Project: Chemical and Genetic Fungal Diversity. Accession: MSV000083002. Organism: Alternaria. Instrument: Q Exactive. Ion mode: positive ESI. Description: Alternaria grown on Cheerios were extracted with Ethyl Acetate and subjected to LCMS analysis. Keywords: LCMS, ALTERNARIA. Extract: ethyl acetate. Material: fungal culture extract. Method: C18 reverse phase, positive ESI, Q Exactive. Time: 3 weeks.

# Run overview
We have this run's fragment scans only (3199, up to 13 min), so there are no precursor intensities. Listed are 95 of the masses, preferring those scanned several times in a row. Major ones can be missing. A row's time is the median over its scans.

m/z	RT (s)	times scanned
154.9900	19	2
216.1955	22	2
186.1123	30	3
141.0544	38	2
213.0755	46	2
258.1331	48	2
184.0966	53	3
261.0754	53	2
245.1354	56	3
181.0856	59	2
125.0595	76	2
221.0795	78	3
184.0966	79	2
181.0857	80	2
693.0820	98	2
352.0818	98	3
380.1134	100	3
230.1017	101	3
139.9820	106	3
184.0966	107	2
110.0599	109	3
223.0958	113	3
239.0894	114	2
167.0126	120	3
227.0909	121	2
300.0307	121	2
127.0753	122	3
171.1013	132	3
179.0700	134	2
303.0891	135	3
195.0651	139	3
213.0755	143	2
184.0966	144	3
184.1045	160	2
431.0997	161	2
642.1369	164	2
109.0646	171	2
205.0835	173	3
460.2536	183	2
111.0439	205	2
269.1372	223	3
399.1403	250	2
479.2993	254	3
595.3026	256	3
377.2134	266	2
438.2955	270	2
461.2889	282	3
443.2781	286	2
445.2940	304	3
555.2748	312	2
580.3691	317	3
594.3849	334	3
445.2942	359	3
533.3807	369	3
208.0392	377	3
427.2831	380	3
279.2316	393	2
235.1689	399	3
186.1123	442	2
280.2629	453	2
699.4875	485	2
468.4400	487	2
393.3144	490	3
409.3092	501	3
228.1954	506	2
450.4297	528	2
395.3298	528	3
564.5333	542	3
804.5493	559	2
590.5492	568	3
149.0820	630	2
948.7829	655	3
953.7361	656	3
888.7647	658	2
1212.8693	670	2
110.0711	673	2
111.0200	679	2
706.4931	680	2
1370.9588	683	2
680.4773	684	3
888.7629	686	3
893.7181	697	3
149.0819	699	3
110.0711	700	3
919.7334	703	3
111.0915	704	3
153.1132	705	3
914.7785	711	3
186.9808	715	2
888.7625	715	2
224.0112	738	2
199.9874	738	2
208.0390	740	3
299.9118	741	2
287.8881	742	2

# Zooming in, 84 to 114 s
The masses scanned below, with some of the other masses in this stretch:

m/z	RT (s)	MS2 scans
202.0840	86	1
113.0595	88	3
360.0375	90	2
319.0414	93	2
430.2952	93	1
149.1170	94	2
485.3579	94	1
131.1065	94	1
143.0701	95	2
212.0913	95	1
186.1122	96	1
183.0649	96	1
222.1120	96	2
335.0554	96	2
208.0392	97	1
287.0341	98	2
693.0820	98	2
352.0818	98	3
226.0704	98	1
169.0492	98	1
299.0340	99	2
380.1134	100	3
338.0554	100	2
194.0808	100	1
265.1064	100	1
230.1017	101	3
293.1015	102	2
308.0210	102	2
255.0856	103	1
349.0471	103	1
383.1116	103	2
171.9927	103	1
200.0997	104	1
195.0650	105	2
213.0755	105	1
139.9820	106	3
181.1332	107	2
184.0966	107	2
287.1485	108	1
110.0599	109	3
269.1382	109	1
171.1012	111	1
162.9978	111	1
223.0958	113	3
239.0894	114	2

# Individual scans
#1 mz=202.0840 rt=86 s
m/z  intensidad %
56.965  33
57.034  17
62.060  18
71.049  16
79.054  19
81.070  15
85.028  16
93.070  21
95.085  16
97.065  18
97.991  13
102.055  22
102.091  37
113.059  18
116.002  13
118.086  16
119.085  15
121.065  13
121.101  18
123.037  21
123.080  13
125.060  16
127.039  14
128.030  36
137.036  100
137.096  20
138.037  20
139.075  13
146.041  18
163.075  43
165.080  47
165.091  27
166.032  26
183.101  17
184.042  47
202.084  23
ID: Tentative composition C10H13NNaO2+. Another ion of the same compound would help confirm this.
Peaks:
  202.084 = C10H13NNaO2+ precursor
  165.091 = C10H13O2+ (NNa lost)
  163.075 = C10H11O2+ (H2NNa lost)
  139.075 = C8H11O2+ (C2H2NNa lost)
  137.096 = C9H13O+ (CNNaO lost)
  127.039 = C7H6NNa+•
  125.060 = C7H9O2+ (C3H4NNa lost)
  123.080 = C8H11O+ (C2H2NNaO lost)
  121.101 = C9H13+ (CNNaO2 lost)
  121.065 = C8H9O+ (C2H4NNaO lost)
  119.085 = C9H11+ (CH2NNaO2 lost)
  113.059 = C6H9O2+ (C4H4NNa lost)
  102.055 = C4H8NO2+ (C6H5Na lost)
  97.065 = C6H9O+ (C4H4NNaO lost)
  95.085 = C7H11+ (C3H2NNaO2 lost)
  93.070 = C7H9+ (C3H4NNaO2 lost)
  85.028 = C4H5O2+ (C6H8NNa lost)
  81.070 = C6H9+ (C4H4NNaO2 lost)
  79.054 = C6H7+ (C4H6NNaO2 lost)
  71.049 = C4H7O+ (C6H6NNaO lost)
  62.060 = C2H8NO+ (C8H5NaO lost)
  57.034 = C3H5O+ (C7H8NNaO lost)

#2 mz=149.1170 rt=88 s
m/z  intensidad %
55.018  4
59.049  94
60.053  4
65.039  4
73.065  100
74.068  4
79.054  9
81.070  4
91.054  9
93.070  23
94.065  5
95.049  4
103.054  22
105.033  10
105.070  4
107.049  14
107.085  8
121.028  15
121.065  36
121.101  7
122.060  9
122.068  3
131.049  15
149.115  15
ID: C7H17O3+; most likely C7H16O3 as [M+H]+. No structure assigned.
Peaks:
  81.070 = C6H9+
  79.054 = C6H7+
  73.065 = C4H9O+ (C3H8O2 lost)
  65.039 = C5H5+
  59.049 = C3H7O+ (C4H10O2 lost)
  55.018 = C3H3O+

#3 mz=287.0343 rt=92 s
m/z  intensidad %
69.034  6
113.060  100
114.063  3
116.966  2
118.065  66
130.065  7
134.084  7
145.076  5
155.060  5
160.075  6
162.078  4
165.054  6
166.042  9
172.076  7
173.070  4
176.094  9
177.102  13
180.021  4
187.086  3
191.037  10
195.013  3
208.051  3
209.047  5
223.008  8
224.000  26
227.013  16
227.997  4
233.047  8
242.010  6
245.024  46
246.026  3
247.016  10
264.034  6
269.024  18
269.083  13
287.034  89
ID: Tentative composition C12H13Cl2N2O2+.
Peaks:
  287.034 = C12H13Cl2N2O2+ precursor
  269.024 = C12H11Cl2N2O+ (H2O lost)
  245.024 = C10H11Cl2N2O+ (C2H2O lost)
  233.047 = C12H10ClN2O+
  227.013 = C10H9Cl2N2+ (C2H4O2 lost)
  209.047 = C10H10ClN2O+ (C2H3ClO lost)
  191.037 = C10H8ClN2+ (C2H5ClO2 lost)
  180.021 = C9H7ClNO+ (C3H6ClNO lost)
  177.102 = C10H13N2O+ (C2Cl2O lost)
  172.076 = C11H10NO+ (CH3Cl2NO lost)
  166.042 = C9H9ClN+ (C3H4ClNO2 lost)
  160.075 = C10H10NO+ (C2H3Cl2NO lost)
  155.060 = C10H7N2+
  145.076 = C9H9N2+ (C3H4Cl2O2 lost)
  130.065 = C9H8N+ (C3H5Cl2NO2 lost)
  118.065 = C8H8N+ (C4H5Cl2NO2 lost)
  113.060 = C6H9O2+ (C6H4Cl2N2 lost)
  69.034 = C4H5O+

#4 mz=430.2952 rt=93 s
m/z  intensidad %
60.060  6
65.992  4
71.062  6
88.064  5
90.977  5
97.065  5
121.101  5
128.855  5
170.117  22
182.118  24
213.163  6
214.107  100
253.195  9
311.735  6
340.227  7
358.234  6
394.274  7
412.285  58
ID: [M+H]+ of C26H39NO4; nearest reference CCC(C)c1c(O)c(C(=O)C2C3C(C)CC(C)CC3C=CC2C2(C)OC2C)c(O)n1C, or a close isomer.
Peaks:
  412.285 = C26H38NO3+ (H2O lost)
  394.274 = C26H36NO2+ (2 H2O lost)
  340.227 = C22H30NO2+ (C4H10O2 lost)
  214.107 = C10H16NO4+
  213.163 = C16H21+
  182.118 = C10H16NO2+
  170.117 = C9H16NO2+
  121.101 = C9H13+
  97.065 = C6H9O+

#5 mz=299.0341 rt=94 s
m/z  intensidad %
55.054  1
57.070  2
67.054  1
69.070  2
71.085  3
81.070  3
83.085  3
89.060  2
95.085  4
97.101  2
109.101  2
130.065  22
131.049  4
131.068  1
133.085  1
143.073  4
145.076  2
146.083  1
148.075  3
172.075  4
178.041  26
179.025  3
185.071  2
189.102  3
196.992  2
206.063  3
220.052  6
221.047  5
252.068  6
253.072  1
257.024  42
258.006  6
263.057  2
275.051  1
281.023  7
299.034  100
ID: Composition C13H13Cl2N2O2+; not identified further.
Peaks:
  299.034 = C13H13Cl2N2O2+ precursor
  281.023 = C13H11Cl2N2O+ (H2O lost)
  257.024 = C11H11Cl2N2O+ (C2H2O lost)
  221.047 = C11H10ClN2O+ (C2H3ClO lost)
  220.052 = C12H11ClNO+ (CH2ClNO lost)
  196.992 = C10H7Cl2+ (C3H6N2O2 lost)
  189.102 = C11H13N2O+ (C2Cl2O lost)
  185.071 = C11H9N2O+ (C2H4Cl2O lost)
  179.025 = C10H8ClO+ (C3H5ClN2O lost)
  178.041 = C10H9ClN+ (C3H4ClNO2 lost)
  172.075 = C11H10NO+ (C2H3Cl2NO lost)
  148.075 = C9H10NO+ (C4H3Cl2NO lost)
  145.076 = C9H9N2+ (C4H4Cl2O2 lost)
  131.049 = C9H7O+ (C4H6Cl2N2O lost)
  130.065 = C9H8N+ (C4H5Cl2NO2 lost)
  95.085 = C7H11+
  83.085 = C6H11+
  81.070 = C6H9+
  71.085 = C5H11+
  69.070 = C5H9+
  57.070 = C4H9+

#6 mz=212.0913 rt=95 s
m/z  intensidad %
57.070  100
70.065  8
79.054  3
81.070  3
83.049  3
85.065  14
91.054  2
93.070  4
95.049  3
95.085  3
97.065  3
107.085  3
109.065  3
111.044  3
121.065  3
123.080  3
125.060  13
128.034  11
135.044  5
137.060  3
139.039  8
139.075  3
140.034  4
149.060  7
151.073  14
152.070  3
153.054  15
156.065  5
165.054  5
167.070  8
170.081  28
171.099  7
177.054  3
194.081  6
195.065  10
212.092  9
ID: Composition C10H14NO4+; not identified further.
Peaks:
  212.092 = C10H14NO4+ precursor
  195.065 = C10H11O4+ (NH3 lost)
  194.081 = C10H12NO3+ (H2O lost)
  170.081 = C8H12NO3+ (C2H2O lost)
  167.070 = C9H11O3+ (CH3NO lost)
  165.054 = C9H9O3+ (CH5NO lost)
  156.065 = C7H10NO3+ (C3H4O lost)
  153.054 = C8H9O3+ (C2H5NO lost)
  149.060 = C9H9O2+ (CH5NO2 lost)
  140.034 = C6H6NO3+ (C4H8O lost)
  139.039 = C7H7O3+ (C3H7NO lost)
  135.044 = C8H7O2+ (C2H7NO2 lost)
  128.034 = C5H6NO3+ (C5H8O lost)
  125.060 = C7H9O2+ (C3H5NO2 lost)
  85.065 = C5H9O+ (C5H5NO3 lost)
  70.065 = C4H8N+ (C6H6O4 lost)
  57.070 = C4H9+ (C6H5NO4 lost)

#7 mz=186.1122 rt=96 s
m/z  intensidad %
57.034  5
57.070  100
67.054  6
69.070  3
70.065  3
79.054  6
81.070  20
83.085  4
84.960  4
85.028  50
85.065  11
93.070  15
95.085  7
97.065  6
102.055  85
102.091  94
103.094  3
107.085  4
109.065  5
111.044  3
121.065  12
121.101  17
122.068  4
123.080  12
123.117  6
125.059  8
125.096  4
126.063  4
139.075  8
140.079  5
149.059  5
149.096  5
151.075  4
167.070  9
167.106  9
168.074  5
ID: Composition C9H16NO3+; not identified further.
Peaks:
  139.075 = C8H11O2+ (CH5NO lost)
  125.059 = C7H9O2+ (C2H7NO lost)
  123.080 = C8H11O+ (CH5NO2 lost)
  121.065 = C8H9O+
  109.065 = C7H9O+ (C2H7NO2 lost)
  102.091 = C5H12NO+ (C4H4O2 lost)
  102.055 = C4H8NO2+ (C5H8O lost)
  97.065 = C6H9O+ (C3H7NO2 lost)
  95.085 = C7H11+ (C2H5NO3 lost)
  93.070 = C7H9+ (C2H7NO3 lost)
  85.065 = C5H9O+ (C4H7NO2 lost)
  85.028 = C4H5O2+ (C5H11NO lost)
  83.085 = C6H11+ (C3H5NO3 lost)
  81.070 = C6H9+ (C3H7NO3 lost)
  79.054 = C6H7+ (C3H9NO3 lost)
  67.054 = C5H7+ (C4H9NO3 lost)
  57.070 = C4H9+ (C5H7NO3 lost)
  57.034 = C3H5O+ (C6H11NO2 lost)

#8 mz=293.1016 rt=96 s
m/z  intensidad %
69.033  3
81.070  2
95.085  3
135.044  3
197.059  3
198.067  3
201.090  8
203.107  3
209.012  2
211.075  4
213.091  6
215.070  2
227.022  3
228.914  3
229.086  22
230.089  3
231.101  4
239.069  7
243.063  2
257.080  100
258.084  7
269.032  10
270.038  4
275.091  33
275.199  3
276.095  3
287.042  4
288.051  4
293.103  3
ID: Tentative: Altenuene (C15H16O6, [M+H]+), c12cc(OC)cc(O)c1C(=O)OC1(C)CC(O)C(O)C=C21, or a close isomer.
Peaks:
  293.103 = C15H17O6+ precursor
  275.091 = C15H15O5+ (H2O lost)
  257.080 = C15H13O4+ (2 H2O lost)
  239.069 = C15H11O3+ (3 H2O lost)
  231.101 = C14H15O3+ (CH2O3 lost)
  229.086 = C14H13O3+ (CH2O2 + H2O lost)
  215.070 = C13H11O3+ (C2H6O3 lost)
  213.091 = C14H13O2+ (CH4O4 lost)
  211.075 = C14H11O2+
  203.107 = C13H15O2+ (C2H2O4 lost)
  201.090 = C13H13O2+ (C2H4O4 lost)
  197.059 = C13H9O2+
  69.033 = C4H5O+

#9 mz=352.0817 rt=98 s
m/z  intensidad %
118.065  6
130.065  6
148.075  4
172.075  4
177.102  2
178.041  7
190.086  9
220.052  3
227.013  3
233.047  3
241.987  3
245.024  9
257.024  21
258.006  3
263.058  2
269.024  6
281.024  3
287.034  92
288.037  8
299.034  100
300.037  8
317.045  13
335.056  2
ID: Tentatively CC(=O)Nc1ccc(C(O)C(CO)NC(=O)C(Cl)Cl)cc1 (C13H16Cl2N2O4, [M+NH4]+).
Chance of each structure for C13H16Cl2N2O4 [M+NH4]+:
  CC(=O)Nc1ccc(C(O)C(CO)NC(=O)C(Cl)Cl)cc1 67%
  CC(=O)Nc1cccc(C(O)C(CO)NC(=O)C(Cl)Cl)c1 (in silico) 3%
  none of these 30%
Peaks:
  317.045 = C13H15Cl2N2O3+ (H2O + NH3 lost)
  299.034 = C13H13Cl2N2O2+ (2 H2O + NH3 lost)
  287.034 = C12H13Cl2N2O2+
  269.024 = C12H11Cl2N2O+
  257.024 = C11H11Cl2N2O+
  245.024 = C10H11Cl2N2O+ (C3H9NO3 lost)
  190.086 = C11H12NO2+
  178.041 = C10H9ClN+
  130.065 = C9H8N+
  118.065 = C8H8N+

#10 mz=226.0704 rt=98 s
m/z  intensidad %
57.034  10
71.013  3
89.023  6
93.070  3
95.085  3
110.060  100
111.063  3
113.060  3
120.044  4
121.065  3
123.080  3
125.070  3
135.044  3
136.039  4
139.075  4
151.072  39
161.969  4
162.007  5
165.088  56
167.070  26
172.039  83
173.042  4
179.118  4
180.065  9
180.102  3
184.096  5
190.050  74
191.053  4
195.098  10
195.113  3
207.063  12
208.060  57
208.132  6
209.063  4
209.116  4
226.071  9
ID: C10H12NO5+; most likely C10H11NO5 as [M+H]+. No structure assigned.
Chance of each structure for C10H11NO5 [M+H]+:
  O=C(O)CC(O)C(=O)Nc1ccccc1O (in silico) 7%
  O=C(CC(O)C(=O)O)Nc1ccccc1O (in silico) 3%
  none of these 90%
Peaks:
  226.071 = C10H12NO5+ precursor
  208.060 = C10H10NO4+ (H2O lost)
  190.050 = C10H8NO3+ (2 H2O lost)
  180.065 = C9H10NO3+ (CH2O2 lost)
  172.039 = C10H6NO2+ (3 H2O lost)
  167.070 = C9H11O3+ (CHNO2 lost)
  139.075 = C8H11O2+ (C2HNO3 lost)
  120.044 = C7H6NO+ (C3H6O4 lost)
  110.060 = C6H8NO+ (C4H4O4 lost)
  89.023 = C3H5O3+ (C7H7NO2 lost)
  57.034 = C3H5O+ (C7H7NO4 lost)

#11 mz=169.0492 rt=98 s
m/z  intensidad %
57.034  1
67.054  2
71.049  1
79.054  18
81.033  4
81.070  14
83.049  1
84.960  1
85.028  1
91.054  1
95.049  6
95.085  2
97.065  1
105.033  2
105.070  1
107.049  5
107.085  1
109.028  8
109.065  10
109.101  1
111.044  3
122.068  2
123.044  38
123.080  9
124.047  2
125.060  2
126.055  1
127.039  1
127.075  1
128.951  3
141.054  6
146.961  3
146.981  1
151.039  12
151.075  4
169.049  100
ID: Composition C8H9O4+; not identified further.
Peaks:
  169.049 = C8H9O4+ precursor
  151.039 = C8H7O3+ (H2O lost)
  141.054 = C7H9O3+ (CO lost)
  125.060 = C7H9O2+ (CO2 lost)
  123.044 = C7H7O2+ (CH2O2 lost)
  111.044 = C6H7O2+ (C2H2O2 lost)
  109.028 = C6H5O2+ (C2H4O2 lost)
  107.049 = C7H7O+ (CH2O3 lost)
  105.033 = C7H5O+ (CH2O2 + H2O lost)
  95.049 = C6H7O+ (C2H2O3 lost)
  81.070 = C6H9+ (C2O4 lost)
  81.033 = C5H5O+ (C3H4O3 lost)
  79.054 = C6H7+ (C2H2O4 lost)
  67.054 = C5H7+ (C3H2O4 lost)

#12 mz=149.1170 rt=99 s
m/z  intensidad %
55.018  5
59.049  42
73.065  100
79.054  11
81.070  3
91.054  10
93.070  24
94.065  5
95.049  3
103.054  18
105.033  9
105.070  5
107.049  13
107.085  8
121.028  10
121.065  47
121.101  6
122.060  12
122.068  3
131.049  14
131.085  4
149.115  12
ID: C7H17O3+; most likely C7H16O3 as [M+H]+. No structure assigned.
Peaks:
  149.115 = C7H17O3+ precursor
  79.054 = C6H7+
  73.065 = C4H9O+ (C3H8O2 lost)
  59.049 = C3H7O+ (C4H10O2 lost)
  55.018 = C3H3O+

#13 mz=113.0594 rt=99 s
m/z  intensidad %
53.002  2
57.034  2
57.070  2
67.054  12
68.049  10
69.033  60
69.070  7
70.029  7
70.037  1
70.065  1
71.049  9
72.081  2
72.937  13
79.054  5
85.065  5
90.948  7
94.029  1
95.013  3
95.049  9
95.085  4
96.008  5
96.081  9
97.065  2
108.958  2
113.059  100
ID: Composition C6H9O2+; not identified further.
Chance of each structure for C6H10O3 [M+H-H2O]+:
  (Hydroxyethyl)methacrylate, C=C(C)C(=O)OCCO 14%
  none of these 86%
Peaks:
  113.059 = C6H9O2+ precursor
  95.049 = C6H7O+ (H2O lost)
  85.065 = C5H9O+ (CO lost)
  71.049 = C4H7O+ (C2H2O lost)
  69.070 = C5H9+ (CO2 lost)
  69.033 = C4H5O+ (C2H4O lost)
  67.054 = C5H7+ (CH2O2 lost)
  57.034 = C3H5O+ (C3H4O lost)

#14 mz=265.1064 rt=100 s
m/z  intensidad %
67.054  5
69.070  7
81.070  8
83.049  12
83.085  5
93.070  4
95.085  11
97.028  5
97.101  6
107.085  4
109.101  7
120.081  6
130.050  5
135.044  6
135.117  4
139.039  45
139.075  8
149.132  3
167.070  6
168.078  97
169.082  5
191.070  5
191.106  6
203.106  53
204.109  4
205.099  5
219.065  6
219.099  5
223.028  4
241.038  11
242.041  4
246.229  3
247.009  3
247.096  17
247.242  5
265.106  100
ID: Composition C14H17O5+; not identified further.
Peaks:
  265.106 = C14H17O5+ precursor
  247.096 = C14H15O4+ (H2O lost)
  219.065 = C12H11O4+ (C2H6O lost)
  203.106 = C13H15O2+ (CH2O3 lost)
  191.106 = C12H15O2+ (C2H2O3 lost)
  191.070 = C11H11O3+ (C3H6O2 lost)
  168.078 = C9H12O3+•
  167.070 = C9H11O3+ (C5H6O2 lost)
  139.075 = C8H11O2+ (C6H6O3 lost)
  139.039 = C7H7O3+ (C7H10O2 lost)
  135.117 = C10H15+ (C4H2O5 lost)
  135.044 = C8H7O2+ (C6H10O3 lost)
  109.101 = C8H13+ (C6H4O5 lost)
  97.101 = C7H13+ (C7H4O5 lost)
  97.028 = C5H5O2+ (C9H12O3 lost)
  95.085 = C7H11+ (C7H6O5 lost)
  83.085 = C6H11+ (C8H6O5 lost)
  83.049 = C5H7O+ (C9H10O4 lost)
  81.070 = C6H9+ (C8H8O5 lost)
  69.070 = C5H9+ (C9H8O5 lost)
  67.054 = C5H7+ (C9H10O5 lost)

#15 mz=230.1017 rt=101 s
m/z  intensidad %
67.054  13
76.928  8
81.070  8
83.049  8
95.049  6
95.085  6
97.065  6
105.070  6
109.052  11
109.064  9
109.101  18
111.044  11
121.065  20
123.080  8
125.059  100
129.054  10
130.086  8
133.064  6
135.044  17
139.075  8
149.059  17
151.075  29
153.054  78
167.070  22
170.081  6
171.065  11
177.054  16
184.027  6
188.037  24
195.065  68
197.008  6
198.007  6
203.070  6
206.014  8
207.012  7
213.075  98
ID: Composition C10H16NO5+; not identified further.
Peaks:
  213.075 = C10H13O5+ (NH3 lost)
  195.065 = C10H11O4+ (H2O + NH3 lost)
  177.054 = C10H9O3+ (2 H2O + NH3 lost)
  171.065 = C8H11O4+ (C2H5NO lost)
  170.081 = C8H12NO3+ (C2H4O2 lost)
  167.070 = C9H11O3+ (CH5NO2 lost)
  153.054 = C8H9O3+ (C2H7NO2 lost)
  151.075 = C9H11O2+ (CH5NO3 lost)
  149.059 = C9H9O2+
  139.075 = C8H11O2+ (C2H5NO3 lost)
  135.044 = C8H7O2+
  133.064 = C9H9O+
  129.054 = C6H9O3+ (C4H7NO2 lost)
  125.059 = C7H9O2+ (C3H7NO3 lost)
  123.080 = C8H11O+ (C2H5NO4 lost)
  121.065 = C8H9O+ (C2H7NO4 lost)
  111.044 = C6H7O2+ (C4H9NO3 lost)
  109.101 = C8H13+ (C2H3NO5 lost)
  109.064 = C7H9O+ (C3H7NO4 lost)
  105.070 = C8H9+ (C2H7NO5 lost)
  97.065 = C6H9O+ (C4H7NO4 lost)
  95.085 = C7H11+ (C3H5NO5 lost)
  95.049 = C6H7O+ (C4H9NO4 lost)
  83.049 = C5H7O+ (C5H9NO4 lost)
  81.070 = C6H9+ (C4H7NO5 lost)
  67.054 = C5H7+ (C5H9NO5 lost)

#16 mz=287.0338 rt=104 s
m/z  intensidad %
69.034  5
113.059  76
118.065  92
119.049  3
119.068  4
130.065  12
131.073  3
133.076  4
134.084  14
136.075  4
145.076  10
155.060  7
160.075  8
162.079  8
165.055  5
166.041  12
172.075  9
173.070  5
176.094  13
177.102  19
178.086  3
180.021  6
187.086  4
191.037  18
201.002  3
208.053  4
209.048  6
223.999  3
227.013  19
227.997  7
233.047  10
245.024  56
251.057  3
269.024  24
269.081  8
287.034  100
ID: Tentative composition C12H13Cl2N2O2+.
Peaks:
  287.034 = C12H13Cl2N2O2+ precursor
  269.024 = C12H11Cl2N2O+ (H2O lost)
  245.024 = C10H11Cl2N2O+ (C2H2O lost)
  233.047 = C12H10ClN2O+
  227.997 = C10H8Cl2NO+ (C2H5NO lost)
  227.013 = C10H9Cl2N2+ (C2H4O2 lost)
  209.048 = C10H10ClN2O+ (C2H3ClO lost)
  208.053 = C11H11ClNO+ (CH2ClNO lost)
  191.037 = C10H8ClN2+ (C2H5ClO2 lost)
  187.086 = C11H11N2O+ (CH2Cl2O lost)
  180.021 = C9H7ClNO+ (C3H6ClNO lost)
  177.102 = C10H13N2O+ (C2Cl2O lost)
  176.094 = C10H12N2O+•
  173.070 = C10H9N2O+ (C2H4Cl2O lost)
  172.075 = C11H10NO+ (CH3Cl2NO lost)
  166.041 = C9H9ClN+ (C3H4ClNO2 lost)
  160.075 = C10H10NO+ (C2H3Cl2NO lost)
  155.060 = C10H7N2+
  145.076 = C9H9N2+ (C3H4Cl2O2 lost)
  136.075 = C8H10NO+ (C4H3Cl2NO lost)
  134.084 = C8H10N2+•
  133.076 = C8H9N2+ (C4H4Cl2O2 lost)
  130.065 = C9H8N+ (C3H5Cl2NO2 lost)
  118.065 = C8H8N+ (C4H5Cl2NO2 lost)
  113.059 = C6H9O2+ (C6H4Cl2N2 lost)
  69.034 = C4H5O+

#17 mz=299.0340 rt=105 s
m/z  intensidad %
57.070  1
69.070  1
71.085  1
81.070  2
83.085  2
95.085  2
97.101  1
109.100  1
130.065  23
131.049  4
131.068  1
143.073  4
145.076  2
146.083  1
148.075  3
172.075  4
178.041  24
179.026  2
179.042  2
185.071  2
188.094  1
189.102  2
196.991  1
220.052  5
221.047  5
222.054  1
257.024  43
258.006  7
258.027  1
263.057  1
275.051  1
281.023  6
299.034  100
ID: Elutes with scan 9, and together they fit one molecule, C13H16Cl2N2O4, as [M+NH4]+ there and [M+H-2H2O]+ here. So this ion is probably C13H13Cl2N2O2+.
Peaks:
  299.034 = C13H13Cl2N2O2+ precursor
  281.023 = C13H11Cl2N2O+ (H2O lost)
  257.024 = C11H11Cl2N2O+ (C2H2O lost)
  221.047 = C11H10ClN2O+ (C2H3ClO lost)
  220.052 = C12H11ClNO+ (CH2ClNO lost)
  189.102 = C11H13N2O+ (C2Cl2O lost)
  185.071 = C11H9N2O+ (C2H4Cl2O lost)
  179.026 = C10H8ClO+ (C3H5ClN2O lost)
  178.041 = C10H9ClN+ (C3H4ClNO2 lost)
  172.075 = C11H10NO+ (C2H3Cl2NO lost)
  148.075 = C9H10NO+ (C4H3Cl2NO lost)
  145.076 = C9H9N2+ (C4H4Cl2O2 lost)
  131.049 = C9H7O+ (C4H6Cl2N2O lost)
  130.065 = C9H8N+ (C4H5Cl2NO2 lost)
  81.070 = C6H9+

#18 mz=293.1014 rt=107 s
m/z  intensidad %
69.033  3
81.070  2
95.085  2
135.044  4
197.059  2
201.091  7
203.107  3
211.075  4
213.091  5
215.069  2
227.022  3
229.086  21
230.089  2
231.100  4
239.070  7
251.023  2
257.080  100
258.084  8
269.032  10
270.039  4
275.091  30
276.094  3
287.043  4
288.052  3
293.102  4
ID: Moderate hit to Altenuene, COc1cc(O)c2c(c1)C1=CC(O)C(O)CC1(C)OC2=O; C15H16O6 as [M+H]+. The formula is firmer than the structure.
Peaks:
  293.102 = C15H17O6+ precursor
  275.091 = C15H15O5+ (H2O lost)
  257.080 = C15H13O4+ (2 H2O lost)
  239.070 = C15H11O3+ (3 H2O lost)
  231.100 = C14H15O3+ (CH2O3 lost)
  229.086 = C14H13O3+ (CH2O2 + H2O lost)
  213.091 = C14H13O2+ (CH4O4 lost)
  211.075 = C14H11O2+
  203.107 = C13H15O2+ (C2H2O4 lost)
  201.091 = C13H13O2+ (C2H4O4 lost)
  69.033 = C4H5O+

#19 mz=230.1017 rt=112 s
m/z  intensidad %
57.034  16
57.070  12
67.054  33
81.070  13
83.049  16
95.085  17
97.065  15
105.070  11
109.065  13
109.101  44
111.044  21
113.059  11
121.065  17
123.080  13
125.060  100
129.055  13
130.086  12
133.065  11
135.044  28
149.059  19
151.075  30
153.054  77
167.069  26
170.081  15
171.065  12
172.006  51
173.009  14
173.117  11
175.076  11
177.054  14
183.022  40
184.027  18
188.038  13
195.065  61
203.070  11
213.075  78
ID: C10H16NO5+; most likely C10H12O5 as [M+NH4]+. No structure assigned.
Peaks:
  213.075 = C10H13O5+ (NH3 lost)
  195.065 = C10H11O4+ (H2O + NH3 lost)
  177.054 = C10H9O3+ (2 H2O + NH3 lost)
  171.065 = C8H11O4+ (C2H5NO lost)
  170.081 = C8H12NO3+ (C2H4O2 lost)
  167.069 = C9H11O3+ (CH5NO2 lost)
  153.054 = C8H9O3+ (C2H7NO2 lost)
  151.075 = C9H11O2+ (CH5NO3 lost)
  149.059 = C9H9O2+
  135.044 = C8H7O2+
  133.065 = C9H9O+
  129.055 = C6H9O3+ (C4H7NO2 lost)
  125.060 = C7H9O2+ (C3H7NO3 lost)
  123.080 = C8H11O+ (C2H5NO4 lost)
  121.065 = C8H9O+ (C2H7NO4 lost)
  113.059 = C6H9O2+ (C4H7NO3 lost)
  111.044 = C6H7O2+ (C4H9NO3 lost)
  109.101 = C8H13+ (C2H3NO5 lost)
  109.065 = C7H9O+ (C3H7NO4 lost)
  105.070 = C8H9+ (C2H7NO5 lost)
  97.065 = C6H9O+ (C4H7NO4 lost)
  95.085 = C7H11+ (C3H5NO5 lost)
  83.049 = C5H7O+ (C5H9NO4 lost)
  81.070 = C6H9+ (C4H7NO5 lost)
  67.054 = C5H7+ (C5H9NO5 lost)
  57.070 = C4H9+ (C6H7NO5 lost)
  57.034 = C3H5O+ (C7H11NO4 lost)

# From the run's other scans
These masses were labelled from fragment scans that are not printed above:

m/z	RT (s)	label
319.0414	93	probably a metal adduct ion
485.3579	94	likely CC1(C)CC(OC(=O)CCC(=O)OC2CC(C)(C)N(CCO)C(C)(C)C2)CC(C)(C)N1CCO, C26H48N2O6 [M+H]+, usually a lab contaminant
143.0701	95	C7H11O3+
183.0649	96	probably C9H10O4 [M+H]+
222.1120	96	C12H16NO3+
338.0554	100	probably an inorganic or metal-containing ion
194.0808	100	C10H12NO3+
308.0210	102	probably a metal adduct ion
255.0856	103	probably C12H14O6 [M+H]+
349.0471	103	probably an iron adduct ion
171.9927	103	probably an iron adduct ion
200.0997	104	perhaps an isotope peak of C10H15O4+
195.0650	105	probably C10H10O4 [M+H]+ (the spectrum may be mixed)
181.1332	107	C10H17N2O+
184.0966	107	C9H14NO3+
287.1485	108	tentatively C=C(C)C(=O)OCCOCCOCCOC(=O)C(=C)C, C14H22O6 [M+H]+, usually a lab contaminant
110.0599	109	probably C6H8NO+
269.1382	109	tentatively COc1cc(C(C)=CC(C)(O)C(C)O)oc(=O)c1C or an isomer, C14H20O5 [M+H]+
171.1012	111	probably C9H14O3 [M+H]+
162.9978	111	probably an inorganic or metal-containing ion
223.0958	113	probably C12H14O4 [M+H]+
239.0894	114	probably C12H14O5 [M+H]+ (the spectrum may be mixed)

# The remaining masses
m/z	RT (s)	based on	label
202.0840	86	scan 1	tentatively C10H13NNaO2+
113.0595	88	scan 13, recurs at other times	C6H9O2+ (perhaps background, or a peak's tail)
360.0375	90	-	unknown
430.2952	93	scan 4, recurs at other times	tentatively CCC(C)c1c(O)c(C(=O)C2C3C(C)CC(C)CC3C=CC2C2(C)OC2C)c(O)n1C or an isomer, C26H39NO4 [M+H]+ (perhaps background, or a peak's tail)
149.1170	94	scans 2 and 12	probably C7H16O3 [M+H]+
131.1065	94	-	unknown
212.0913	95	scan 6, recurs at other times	C10H14NO4+ (perhaps background, or a peak's tail)
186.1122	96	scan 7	C9H16NO3+
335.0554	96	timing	probably [M+H]+ of the molecule that gives 352.0818 (tentatively CC(=O)Nc1ccc(C(O)C(CO)NC(=O)C(Cl)Cl)cc1)
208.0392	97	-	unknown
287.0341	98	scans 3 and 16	tentatively C12H13Cl2N2O2+
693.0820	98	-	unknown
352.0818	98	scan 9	tentatively CC(=O)Nc1ccc(C(O)C(CO)NC(=O)C(Cl)Cl)cc1, C13H16Cl2N2O4 [M+NH4]+
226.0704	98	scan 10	probably C10H11NO5 [M+H]+
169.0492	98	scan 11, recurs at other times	C8H9O4+ (perhaps background, or a peak's tail)
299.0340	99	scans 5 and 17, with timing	probably [M+H-2H2O]+ of the molecule that gives 352.0818 (tentatively CC(=O)Nc1ccc(C(O)C(CO)NC(=O)C(Cl)Cl)cc1)
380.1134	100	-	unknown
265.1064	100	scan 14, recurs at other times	C14H17O5+ (perhaps background, or a peak's tail)
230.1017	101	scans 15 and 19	probably C10H12O5 [M+NH4]+
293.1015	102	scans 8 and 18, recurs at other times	tentatively Altenuene or an isomer, C15H16O6 [M+H]+ (perhaps background, or a peak's tail)
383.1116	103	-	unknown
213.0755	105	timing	probably [M+H]+ of the molecule that gives 230.1017 (C10H12O5)
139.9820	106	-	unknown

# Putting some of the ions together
- At 98 s, 3 masses probably come from one molecule, tentatively CC(=O)Nc1ccc(C(O)C(CO)NC(=O)C(Cl)Cl)cc1 (C13H16Cl2N2O4): 352.0818 [M+NH4]+, 335.0554 [M+H]+ and 299.0340 [M+H-2H2O]+.
- At 101 s, 2 masses probably come from one molecule, C10H12O5: 230.1017 [M+NH4]+ and 213.0755 [M+H]+.